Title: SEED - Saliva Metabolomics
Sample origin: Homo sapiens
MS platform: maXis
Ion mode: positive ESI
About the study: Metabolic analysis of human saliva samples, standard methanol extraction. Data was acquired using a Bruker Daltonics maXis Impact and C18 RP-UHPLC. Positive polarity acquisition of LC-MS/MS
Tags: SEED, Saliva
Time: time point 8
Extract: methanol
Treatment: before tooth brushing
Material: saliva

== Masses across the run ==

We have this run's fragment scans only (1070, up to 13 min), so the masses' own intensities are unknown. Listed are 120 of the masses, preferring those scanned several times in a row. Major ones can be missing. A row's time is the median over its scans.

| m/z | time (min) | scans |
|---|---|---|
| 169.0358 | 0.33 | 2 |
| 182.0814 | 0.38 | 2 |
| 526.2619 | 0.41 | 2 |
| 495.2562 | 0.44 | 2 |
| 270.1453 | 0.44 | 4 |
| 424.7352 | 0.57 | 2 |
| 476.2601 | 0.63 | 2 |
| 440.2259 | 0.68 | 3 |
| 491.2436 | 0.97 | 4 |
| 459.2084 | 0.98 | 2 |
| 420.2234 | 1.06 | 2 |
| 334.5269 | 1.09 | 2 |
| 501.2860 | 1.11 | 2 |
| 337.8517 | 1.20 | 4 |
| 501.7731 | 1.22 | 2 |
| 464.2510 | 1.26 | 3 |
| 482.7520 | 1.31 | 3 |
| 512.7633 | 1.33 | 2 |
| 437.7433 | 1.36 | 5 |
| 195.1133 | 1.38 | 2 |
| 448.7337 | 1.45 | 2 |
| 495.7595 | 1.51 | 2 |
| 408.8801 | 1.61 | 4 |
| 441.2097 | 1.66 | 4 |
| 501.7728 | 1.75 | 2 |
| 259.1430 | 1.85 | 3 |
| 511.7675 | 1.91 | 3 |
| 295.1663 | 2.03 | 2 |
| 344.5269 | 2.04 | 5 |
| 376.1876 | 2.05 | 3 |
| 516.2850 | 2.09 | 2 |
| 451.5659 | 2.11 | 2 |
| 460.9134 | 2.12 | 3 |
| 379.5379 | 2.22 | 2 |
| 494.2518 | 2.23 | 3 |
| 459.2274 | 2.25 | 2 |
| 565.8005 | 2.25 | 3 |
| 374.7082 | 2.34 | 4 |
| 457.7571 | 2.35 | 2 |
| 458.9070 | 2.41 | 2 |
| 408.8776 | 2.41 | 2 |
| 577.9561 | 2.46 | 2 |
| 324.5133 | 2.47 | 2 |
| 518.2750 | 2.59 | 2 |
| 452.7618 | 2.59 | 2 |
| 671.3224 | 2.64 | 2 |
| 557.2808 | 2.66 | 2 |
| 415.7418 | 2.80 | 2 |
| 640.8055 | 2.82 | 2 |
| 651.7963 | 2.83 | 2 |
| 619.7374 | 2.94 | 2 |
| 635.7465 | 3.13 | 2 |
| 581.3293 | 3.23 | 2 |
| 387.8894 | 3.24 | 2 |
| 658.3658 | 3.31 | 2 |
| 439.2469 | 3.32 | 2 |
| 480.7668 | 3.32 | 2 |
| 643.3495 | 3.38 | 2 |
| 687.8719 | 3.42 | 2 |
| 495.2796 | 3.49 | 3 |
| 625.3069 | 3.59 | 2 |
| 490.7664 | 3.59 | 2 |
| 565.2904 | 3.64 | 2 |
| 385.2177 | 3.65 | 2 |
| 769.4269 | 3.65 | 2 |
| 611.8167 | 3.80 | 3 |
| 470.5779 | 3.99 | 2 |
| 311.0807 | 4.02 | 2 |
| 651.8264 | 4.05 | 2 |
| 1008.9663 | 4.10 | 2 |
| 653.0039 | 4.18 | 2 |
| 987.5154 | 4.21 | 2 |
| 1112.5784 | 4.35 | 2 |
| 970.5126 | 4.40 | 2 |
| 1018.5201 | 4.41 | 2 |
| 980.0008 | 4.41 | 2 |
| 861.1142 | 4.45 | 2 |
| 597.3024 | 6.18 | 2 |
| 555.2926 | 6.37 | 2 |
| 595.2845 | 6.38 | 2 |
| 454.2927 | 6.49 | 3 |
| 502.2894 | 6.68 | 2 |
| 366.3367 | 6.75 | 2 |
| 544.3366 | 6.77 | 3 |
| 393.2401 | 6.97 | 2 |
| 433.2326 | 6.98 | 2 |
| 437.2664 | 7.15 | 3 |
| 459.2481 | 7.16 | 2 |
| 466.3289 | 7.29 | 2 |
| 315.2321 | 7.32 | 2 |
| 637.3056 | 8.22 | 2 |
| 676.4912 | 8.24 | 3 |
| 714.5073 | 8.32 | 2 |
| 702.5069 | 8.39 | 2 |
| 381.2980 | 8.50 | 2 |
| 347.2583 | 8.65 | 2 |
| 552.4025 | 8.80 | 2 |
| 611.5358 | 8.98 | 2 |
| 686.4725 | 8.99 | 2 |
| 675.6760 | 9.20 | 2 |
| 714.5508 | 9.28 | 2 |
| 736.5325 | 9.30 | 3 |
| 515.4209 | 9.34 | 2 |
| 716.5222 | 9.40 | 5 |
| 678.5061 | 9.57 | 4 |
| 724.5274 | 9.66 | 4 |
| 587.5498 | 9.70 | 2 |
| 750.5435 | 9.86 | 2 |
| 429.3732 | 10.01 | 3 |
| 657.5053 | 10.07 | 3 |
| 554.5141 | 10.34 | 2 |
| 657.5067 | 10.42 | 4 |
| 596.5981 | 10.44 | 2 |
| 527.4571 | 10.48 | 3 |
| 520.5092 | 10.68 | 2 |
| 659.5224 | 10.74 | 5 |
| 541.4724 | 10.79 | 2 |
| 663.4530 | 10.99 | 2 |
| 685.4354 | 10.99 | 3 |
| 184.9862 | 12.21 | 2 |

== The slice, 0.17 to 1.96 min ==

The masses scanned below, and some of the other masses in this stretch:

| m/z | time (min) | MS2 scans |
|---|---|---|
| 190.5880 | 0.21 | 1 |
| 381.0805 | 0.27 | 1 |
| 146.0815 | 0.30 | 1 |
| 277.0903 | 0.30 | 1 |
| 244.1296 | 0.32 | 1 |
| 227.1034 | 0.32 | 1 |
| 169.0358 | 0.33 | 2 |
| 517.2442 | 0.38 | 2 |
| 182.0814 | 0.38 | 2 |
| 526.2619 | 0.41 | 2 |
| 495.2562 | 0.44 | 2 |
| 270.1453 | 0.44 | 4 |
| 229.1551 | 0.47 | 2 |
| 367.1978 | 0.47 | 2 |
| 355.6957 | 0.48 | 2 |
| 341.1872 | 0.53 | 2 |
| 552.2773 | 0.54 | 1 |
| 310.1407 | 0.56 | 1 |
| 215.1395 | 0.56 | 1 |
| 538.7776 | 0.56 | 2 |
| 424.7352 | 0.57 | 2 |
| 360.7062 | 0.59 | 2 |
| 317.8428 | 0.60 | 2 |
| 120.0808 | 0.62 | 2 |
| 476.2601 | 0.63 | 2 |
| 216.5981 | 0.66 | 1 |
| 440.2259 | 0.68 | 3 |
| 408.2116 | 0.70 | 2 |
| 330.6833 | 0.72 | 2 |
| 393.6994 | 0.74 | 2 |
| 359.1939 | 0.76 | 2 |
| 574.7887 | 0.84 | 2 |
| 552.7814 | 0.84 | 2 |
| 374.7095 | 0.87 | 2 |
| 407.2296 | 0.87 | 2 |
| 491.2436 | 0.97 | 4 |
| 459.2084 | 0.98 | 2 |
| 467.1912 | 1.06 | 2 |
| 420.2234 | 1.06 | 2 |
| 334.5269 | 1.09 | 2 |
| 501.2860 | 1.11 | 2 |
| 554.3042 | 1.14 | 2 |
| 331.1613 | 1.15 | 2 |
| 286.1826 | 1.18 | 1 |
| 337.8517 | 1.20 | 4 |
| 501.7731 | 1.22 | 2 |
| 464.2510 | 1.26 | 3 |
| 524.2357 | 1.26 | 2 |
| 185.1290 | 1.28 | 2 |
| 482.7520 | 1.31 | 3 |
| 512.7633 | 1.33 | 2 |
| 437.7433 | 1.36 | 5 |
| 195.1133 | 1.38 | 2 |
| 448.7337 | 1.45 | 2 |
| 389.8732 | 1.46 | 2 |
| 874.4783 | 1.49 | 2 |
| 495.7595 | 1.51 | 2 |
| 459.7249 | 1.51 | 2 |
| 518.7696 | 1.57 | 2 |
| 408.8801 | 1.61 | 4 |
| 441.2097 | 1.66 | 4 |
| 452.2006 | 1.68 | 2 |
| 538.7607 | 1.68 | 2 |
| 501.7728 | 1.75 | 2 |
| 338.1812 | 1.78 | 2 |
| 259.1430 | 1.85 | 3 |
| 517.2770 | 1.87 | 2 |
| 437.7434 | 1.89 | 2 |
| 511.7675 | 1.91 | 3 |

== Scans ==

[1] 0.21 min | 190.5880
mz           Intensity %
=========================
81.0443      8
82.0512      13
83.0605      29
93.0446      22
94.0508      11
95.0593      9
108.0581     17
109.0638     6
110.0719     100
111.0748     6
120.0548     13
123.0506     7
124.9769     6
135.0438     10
Unknown.

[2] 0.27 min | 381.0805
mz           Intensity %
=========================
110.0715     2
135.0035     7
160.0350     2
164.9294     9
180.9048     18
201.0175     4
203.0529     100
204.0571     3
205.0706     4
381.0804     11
Reads as inorganic or metal-containing ion. A better scan would help confirm this. (p = 0.76)

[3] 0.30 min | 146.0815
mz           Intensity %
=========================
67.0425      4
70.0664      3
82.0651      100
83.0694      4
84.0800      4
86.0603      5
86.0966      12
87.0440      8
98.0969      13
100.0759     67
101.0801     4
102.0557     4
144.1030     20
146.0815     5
Level 3: related to the [M+H]+ ion of threonine, CC(O)C(N)C(=O)O, with +C2H2 (+26.0157 Da). Formula C6H11NO3, [M+H]+. Reads as C2H2 more (two carbons and a double bond). The scaffold is a hypothesis.

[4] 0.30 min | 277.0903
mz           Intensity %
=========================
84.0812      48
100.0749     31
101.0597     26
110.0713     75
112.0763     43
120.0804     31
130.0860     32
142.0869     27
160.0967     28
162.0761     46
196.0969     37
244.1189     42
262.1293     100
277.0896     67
Small ions: 142.0869 C7H12NO2+, 112.0763 C6H10NO+, 84.0812 C5H10N+.

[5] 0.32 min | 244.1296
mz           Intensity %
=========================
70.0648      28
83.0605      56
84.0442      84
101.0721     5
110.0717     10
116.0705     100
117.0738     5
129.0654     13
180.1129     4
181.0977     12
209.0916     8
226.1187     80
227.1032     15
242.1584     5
Composition C10H18N3O4+; not identified further. (p = 1.00) Class: Carboxylic acids and derivatives.

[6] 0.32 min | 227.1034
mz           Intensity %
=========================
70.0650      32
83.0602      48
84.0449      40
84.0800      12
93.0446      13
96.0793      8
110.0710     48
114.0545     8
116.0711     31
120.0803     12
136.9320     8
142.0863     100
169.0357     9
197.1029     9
Likely formula C10H14N2O4 ([M+H]+, ion C10H15N2O4+). (p = 0.73) Class: Carboxylic acids and derivatives.

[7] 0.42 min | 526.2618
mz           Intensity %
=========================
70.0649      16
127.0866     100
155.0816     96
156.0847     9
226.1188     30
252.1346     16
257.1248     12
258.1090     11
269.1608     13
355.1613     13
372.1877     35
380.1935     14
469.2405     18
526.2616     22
Likely formula C22H35N7O8 ([M+H]+, ion C22H36N7O8+). (p = 0.92). Class: Polypeptides.
Chance of each structure for C22H35N7O8 [M+H]+:
- NCC(=O)N1CCCC1C(=O)N1CCCC1C(=O)NC(CCC(N)=O)C(=O)NC(CCC(N)=O)C(=O)O (in silico) 0.23
- none of these 0.77

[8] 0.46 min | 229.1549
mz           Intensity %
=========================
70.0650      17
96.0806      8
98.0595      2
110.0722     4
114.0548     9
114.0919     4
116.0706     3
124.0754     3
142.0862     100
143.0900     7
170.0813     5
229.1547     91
[M]+ of C11H21N2O3; best candidate, uncertain: Tmap, CC(C(=O)N1CCCC1C(=O)[O-])[N+](C)(C)C. (p = 0.68).
Chance of each structure:
- Tmap, CC(C(=O)N1CCCC1C(=O)[O-])[N+](C)(C)C as [M]+ 0.68
- C[N+](C)(C)CCC(=O)N1CCCC1C(=O)O as [M]+ (in silico) 0.03
- none of these 0.29

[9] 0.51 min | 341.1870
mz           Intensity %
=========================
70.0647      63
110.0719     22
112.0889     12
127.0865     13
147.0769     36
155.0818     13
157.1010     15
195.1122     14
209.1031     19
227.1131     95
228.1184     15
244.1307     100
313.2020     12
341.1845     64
Small ions: 157.1010 C12H13+, 70.0647 C4H8N+.

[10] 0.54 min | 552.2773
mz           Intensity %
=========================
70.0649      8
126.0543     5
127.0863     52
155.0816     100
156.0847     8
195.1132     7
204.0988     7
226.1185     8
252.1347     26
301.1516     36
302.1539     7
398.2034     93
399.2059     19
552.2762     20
Likely formula C24H37N7O8 ([M+H]+, ion C24H38N7O8+). (p = 0.98). Class: Polypeptides.
Chance of each structure for C24H37N7O8 [M+H]+:
- NCC(=O)N1CCCC1C(=O)N1CCCC1C(=O)N1CCCC1C(=O)NC(CCC(N)=O)C(=O)NCC(=O)O (in silico) 0.22
- none of these 0.78

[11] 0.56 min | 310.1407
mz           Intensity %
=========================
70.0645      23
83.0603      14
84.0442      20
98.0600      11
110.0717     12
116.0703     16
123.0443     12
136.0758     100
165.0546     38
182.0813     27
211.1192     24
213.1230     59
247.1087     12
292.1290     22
Losses from the precursor: H2O to 292.1290. Tentatively Gln-Tyr, NC(=O)CCC(N)C(=O)NC(Cc1ccc(O)cc1)C(=O)O or a related isomer (C14H19N3O5, [M+H]+). (p = 0.62) Class: Carboxylic acids and derivatives.

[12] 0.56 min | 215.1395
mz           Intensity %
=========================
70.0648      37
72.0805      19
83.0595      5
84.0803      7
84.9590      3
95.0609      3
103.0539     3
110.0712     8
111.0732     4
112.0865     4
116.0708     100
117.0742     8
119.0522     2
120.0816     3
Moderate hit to Valylproline, CC(C)C(N)C(=O)N1CCCC1C(=O)O; C10H18N2O3 as [M+H]+. The formula is firmer than the structure. Belongs to Organic acids and derivatives / Carboxylic acids and derivatives.

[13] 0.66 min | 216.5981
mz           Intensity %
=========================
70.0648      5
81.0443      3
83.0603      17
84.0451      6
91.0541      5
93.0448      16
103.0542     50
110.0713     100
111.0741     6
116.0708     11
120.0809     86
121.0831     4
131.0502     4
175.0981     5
No confident match or formula.

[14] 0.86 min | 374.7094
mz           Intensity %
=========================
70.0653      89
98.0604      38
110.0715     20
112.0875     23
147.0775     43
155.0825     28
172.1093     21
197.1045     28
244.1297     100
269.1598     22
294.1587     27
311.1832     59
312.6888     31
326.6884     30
Small ions: 98.0604 C5H8NO+, 70.0653 C4H8N+.

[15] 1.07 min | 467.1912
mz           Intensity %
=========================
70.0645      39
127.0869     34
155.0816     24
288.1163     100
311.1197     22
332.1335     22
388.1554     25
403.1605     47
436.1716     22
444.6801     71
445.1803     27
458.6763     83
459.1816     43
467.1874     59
Small ions: 70.0645 C4H8N+.

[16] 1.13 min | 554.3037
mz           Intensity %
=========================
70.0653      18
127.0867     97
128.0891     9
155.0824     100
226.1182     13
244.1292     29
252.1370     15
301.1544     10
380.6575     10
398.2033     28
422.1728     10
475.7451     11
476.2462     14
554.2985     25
Small ions: 70.0653 C4H8N+.

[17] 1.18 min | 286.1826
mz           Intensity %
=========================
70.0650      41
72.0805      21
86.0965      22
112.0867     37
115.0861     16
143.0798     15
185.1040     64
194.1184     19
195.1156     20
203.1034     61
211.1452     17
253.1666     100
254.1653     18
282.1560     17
Small ions: 115.0861 C5H11N2O+, 86.0965 C5H12N+, 72.0805 C4H10N+, 70.0650 C4H8N+.

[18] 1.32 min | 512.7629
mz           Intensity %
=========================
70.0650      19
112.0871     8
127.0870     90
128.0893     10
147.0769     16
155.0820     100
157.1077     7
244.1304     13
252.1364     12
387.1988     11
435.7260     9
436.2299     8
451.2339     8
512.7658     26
Small ions: 157.1077 C6H13N4O+, 127.0870 C6H11N2O+, 70.0650 C4H8N+.

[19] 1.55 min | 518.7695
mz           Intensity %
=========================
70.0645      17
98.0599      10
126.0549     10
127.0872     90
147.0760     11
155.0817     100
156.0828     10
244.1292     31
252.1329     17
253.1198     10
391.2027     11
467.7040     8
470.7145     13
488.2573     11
Small ions: 147.0760 C5H11N2O3+, 127.0872 C6H11N2O+, 70.0645 C4H8N+.

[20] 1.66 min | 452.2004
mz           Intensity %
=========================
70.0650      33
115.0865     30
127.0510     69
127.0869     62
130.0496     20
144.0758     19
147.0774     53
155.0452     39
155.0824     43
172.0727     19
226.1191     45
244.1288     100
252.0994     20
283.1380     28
Small ions: 144.0758 C5H10N3O2+, 130.0496 C5H8NO3+, 115.0865 C5H11N2O+, 70.0650 C4H8N+. Ranked ion formulas (unconfirmed): C25H30N3O3S+ 0.34.

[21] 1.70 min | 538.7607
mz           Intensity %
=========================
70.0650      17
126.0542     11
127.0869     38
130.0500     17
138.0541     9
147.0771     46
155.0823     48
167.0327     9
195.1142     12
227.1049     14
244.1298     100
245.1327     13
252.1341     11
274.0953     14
Small ions: 130.0500 C5H8NO3+, 70.0650 C4H8N+.

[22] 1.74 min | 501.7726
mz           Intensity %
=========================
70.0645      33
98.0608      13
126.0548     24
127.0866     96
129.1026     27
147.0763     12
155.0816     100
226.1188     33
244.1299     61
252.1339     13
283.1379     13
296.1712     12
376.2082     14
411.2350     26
Small ions: 147.0763 C5H11N2O3+, 129.1026 C6H13N2O+, 98.0608 C5H8NO+, 70.0645 C4H8N+.

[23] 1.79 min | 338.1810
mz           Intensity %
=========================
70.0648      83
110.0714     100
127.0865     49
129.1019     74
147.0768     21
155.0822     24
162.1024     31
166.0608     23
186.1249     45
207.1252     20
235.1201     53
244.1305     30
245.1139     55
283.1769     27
Ion formula probably C15H24N5O4+. This spectrum alone may not be enough to confirm it. (p = 0.54).
Chance of each structure for C15H23N5O4 [M+H]+:
- Kyotorphin, N=C(N)NCCCC(NC(=O)C(N)Cc1ccc(O)cc1)C(=O)O 0.15
- Arginyltyrosine, N=C(N)NCCCC(N)C(=O)NC(Cc1ccc(O)cc1)C(=O)O 0.12
- none of these 0.73

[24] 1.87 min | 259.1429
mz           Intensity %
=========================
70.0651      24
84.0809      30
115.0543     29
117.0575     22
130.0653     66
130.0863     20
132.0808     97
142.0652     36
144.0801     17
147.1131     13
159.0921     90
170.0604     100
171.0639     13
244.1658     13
Small ions: 142.0652 C10H8N+, 132.0808 C9H10N+, 130.0653 C9H8N+, 115.0543 C9H7+, 84.0809 C5H10N+. Ranked ion formulas (unconfirmed): C15H19N2O2+ 0.24.

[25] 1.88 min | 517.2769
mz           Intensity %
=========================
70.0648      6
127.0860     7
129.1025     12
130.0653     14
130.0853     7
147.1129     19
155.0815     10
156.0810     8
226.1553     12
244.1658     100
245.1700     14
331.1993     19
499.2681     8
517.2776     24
Likely formula C25H36N6O6 ([M+H]+, ion C25H37N6O6+). (p = 0.99). Class: Polypeptides.
Chance of each structure for C25H36N6O6 [M+H]+:
- NCCCCC(NC(=O)C1CCCN1C(=O)C(CO)NC(=O)C(N)Cc1c[nH]c2ccccc12)C(=O)O (in silico) 0.22
- none of these 0.78

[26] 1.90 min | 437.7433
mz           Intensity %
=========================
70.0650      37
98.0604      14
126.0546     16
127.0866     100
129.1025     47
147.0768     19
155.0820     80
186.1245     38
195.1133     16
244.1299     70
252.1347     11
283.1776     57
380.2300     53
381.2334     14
Small ions: 98.0604 C5H8NO+, 70.0650 C4H8N+.

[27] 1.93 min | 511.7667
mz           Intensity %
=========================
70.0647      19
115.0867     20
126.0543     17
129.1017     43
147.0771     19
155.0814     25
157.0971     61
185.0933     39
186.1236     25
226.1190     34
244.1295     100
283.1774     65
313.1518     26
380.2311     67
Small ions: 115.0867 C5H11N2O+, 70.0647 C4H8N+.

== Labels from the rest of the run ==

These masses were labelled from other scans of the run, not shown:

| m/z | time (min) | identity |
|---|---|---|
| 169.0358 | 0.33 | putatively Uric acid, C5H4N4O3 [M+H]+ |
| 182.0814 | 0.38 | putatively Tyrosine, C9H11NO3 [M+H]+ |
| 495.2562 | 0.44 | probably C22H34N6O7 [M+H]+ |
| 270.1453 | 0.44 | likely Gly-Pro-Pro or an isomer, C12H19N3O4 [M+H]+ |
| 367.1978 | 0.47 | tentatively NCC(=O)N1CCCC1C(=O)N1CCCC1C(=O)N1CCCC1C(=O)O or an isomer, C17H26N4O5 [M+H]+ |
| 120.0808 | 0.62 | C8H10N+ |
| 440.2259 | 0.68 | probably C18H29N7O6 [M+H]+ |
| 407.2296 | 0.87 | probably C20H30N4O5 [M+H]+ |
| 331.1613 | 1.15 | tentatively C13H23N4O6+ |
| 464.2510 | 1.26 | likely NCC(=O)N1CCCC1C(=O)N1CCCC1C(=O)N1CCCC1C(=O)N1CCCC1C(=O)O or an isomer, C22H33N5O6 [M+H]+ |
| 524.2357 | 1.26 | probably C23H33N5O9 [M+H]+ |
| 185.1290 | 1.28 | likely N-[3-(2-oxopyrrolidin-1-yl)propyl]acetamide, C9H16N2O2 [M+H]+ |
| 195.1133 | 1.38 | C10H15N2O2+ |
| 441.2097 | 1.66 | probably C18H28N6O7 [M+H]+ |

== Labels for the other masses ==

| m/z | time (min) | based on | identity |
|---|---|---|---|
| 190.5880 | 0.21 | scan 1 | unlabelled |
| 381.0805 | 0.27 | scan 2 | probably an inorganic or metal-containing ion |
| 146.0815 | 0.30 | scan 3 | probably C6H11NO3 [M+H]+ |
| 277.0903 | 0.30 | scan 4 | unlabelled |
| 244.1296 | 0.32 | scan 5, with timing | probably [M+NH4]+ of the molecule that gives 227.1034 (C10H14N2O4) |
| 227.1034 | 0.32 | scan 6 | probably C10H14N2O4 [M+H]+ |
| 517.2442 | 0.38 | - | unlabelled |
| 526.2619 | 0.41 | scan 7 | probably C22H35N7O8 [M+H]+ |
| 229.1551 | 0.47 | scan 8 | tentatively Tmap, C11H21N2O3 [M]+ |
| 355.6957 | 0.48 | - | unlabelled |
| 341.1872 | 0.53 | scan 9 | unlabelled |
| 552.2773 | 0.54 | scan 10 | probably C24H37N7O8 [M+H]+ |
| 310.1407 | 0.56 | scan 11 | tentatively Gln-Tyr or an isomer, C14H19N3O5 [M+H]+ |
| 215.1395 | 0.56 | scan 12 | tentatively Valylproline or an isomer, C10H18N2O3 [M+H]+ |
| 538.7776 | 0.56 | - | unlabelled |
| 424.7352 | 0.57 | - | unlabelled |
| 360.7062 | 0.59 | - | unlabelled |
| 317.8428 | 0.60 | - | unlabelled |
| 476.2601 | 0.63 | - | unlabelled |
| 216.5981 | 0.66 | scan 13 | unlabelled |
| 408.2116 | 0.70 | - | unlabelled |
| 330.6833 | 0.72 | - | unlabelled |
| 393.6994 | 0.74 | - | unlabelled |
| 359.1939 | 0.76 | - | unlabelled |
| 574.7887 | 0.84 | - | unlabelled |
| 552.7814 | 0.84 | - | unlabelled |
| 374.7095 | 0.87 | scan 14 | unlabelled |
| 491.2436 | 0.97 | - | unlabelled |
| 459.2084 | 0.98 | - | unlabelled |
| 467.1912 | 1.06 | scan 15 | unlabelled |
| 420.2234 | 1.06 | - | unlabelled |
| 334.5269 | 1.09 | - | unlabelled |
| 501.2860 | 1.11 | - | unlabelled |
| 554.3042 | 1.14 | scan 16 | unlabelled |
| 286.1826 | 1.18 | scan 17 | unlabelled |
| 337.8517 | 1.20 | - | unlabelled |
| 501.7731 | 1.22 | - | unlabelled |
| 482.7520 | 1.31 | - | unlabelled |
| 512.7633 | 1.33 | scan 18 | unlabelled |
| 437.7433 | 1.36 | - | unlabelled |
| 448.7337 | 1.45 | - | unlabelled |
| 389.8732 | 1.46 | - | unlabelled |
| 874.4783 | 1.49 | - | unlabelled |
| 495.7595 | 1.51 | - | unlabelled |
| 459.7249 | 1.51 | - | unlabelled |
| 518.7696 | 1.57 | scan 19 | unlabelled |
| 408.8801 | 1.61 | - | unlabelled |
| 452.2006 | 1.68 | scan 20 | unlabelled |
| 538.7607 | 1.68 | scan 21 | unlabelled |
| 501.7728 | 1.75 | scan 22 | unlabelled |
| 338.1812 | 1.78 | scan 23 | tentatively C15H24N5O4+ |
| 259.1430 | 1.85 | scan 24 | unlabelled |
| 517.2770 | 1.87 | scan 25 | probably C25H36N6O6 [M+H]+ |
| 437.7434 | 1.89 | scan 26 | unlabelled |
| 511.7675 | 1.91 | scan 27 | unlabelled |

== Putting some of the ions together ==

- At 0.32 min, 2 masses probably come from one molecule, C10H14N2O4: 227.1034 [M+H]+ and 244.1296 [M+NH4]+.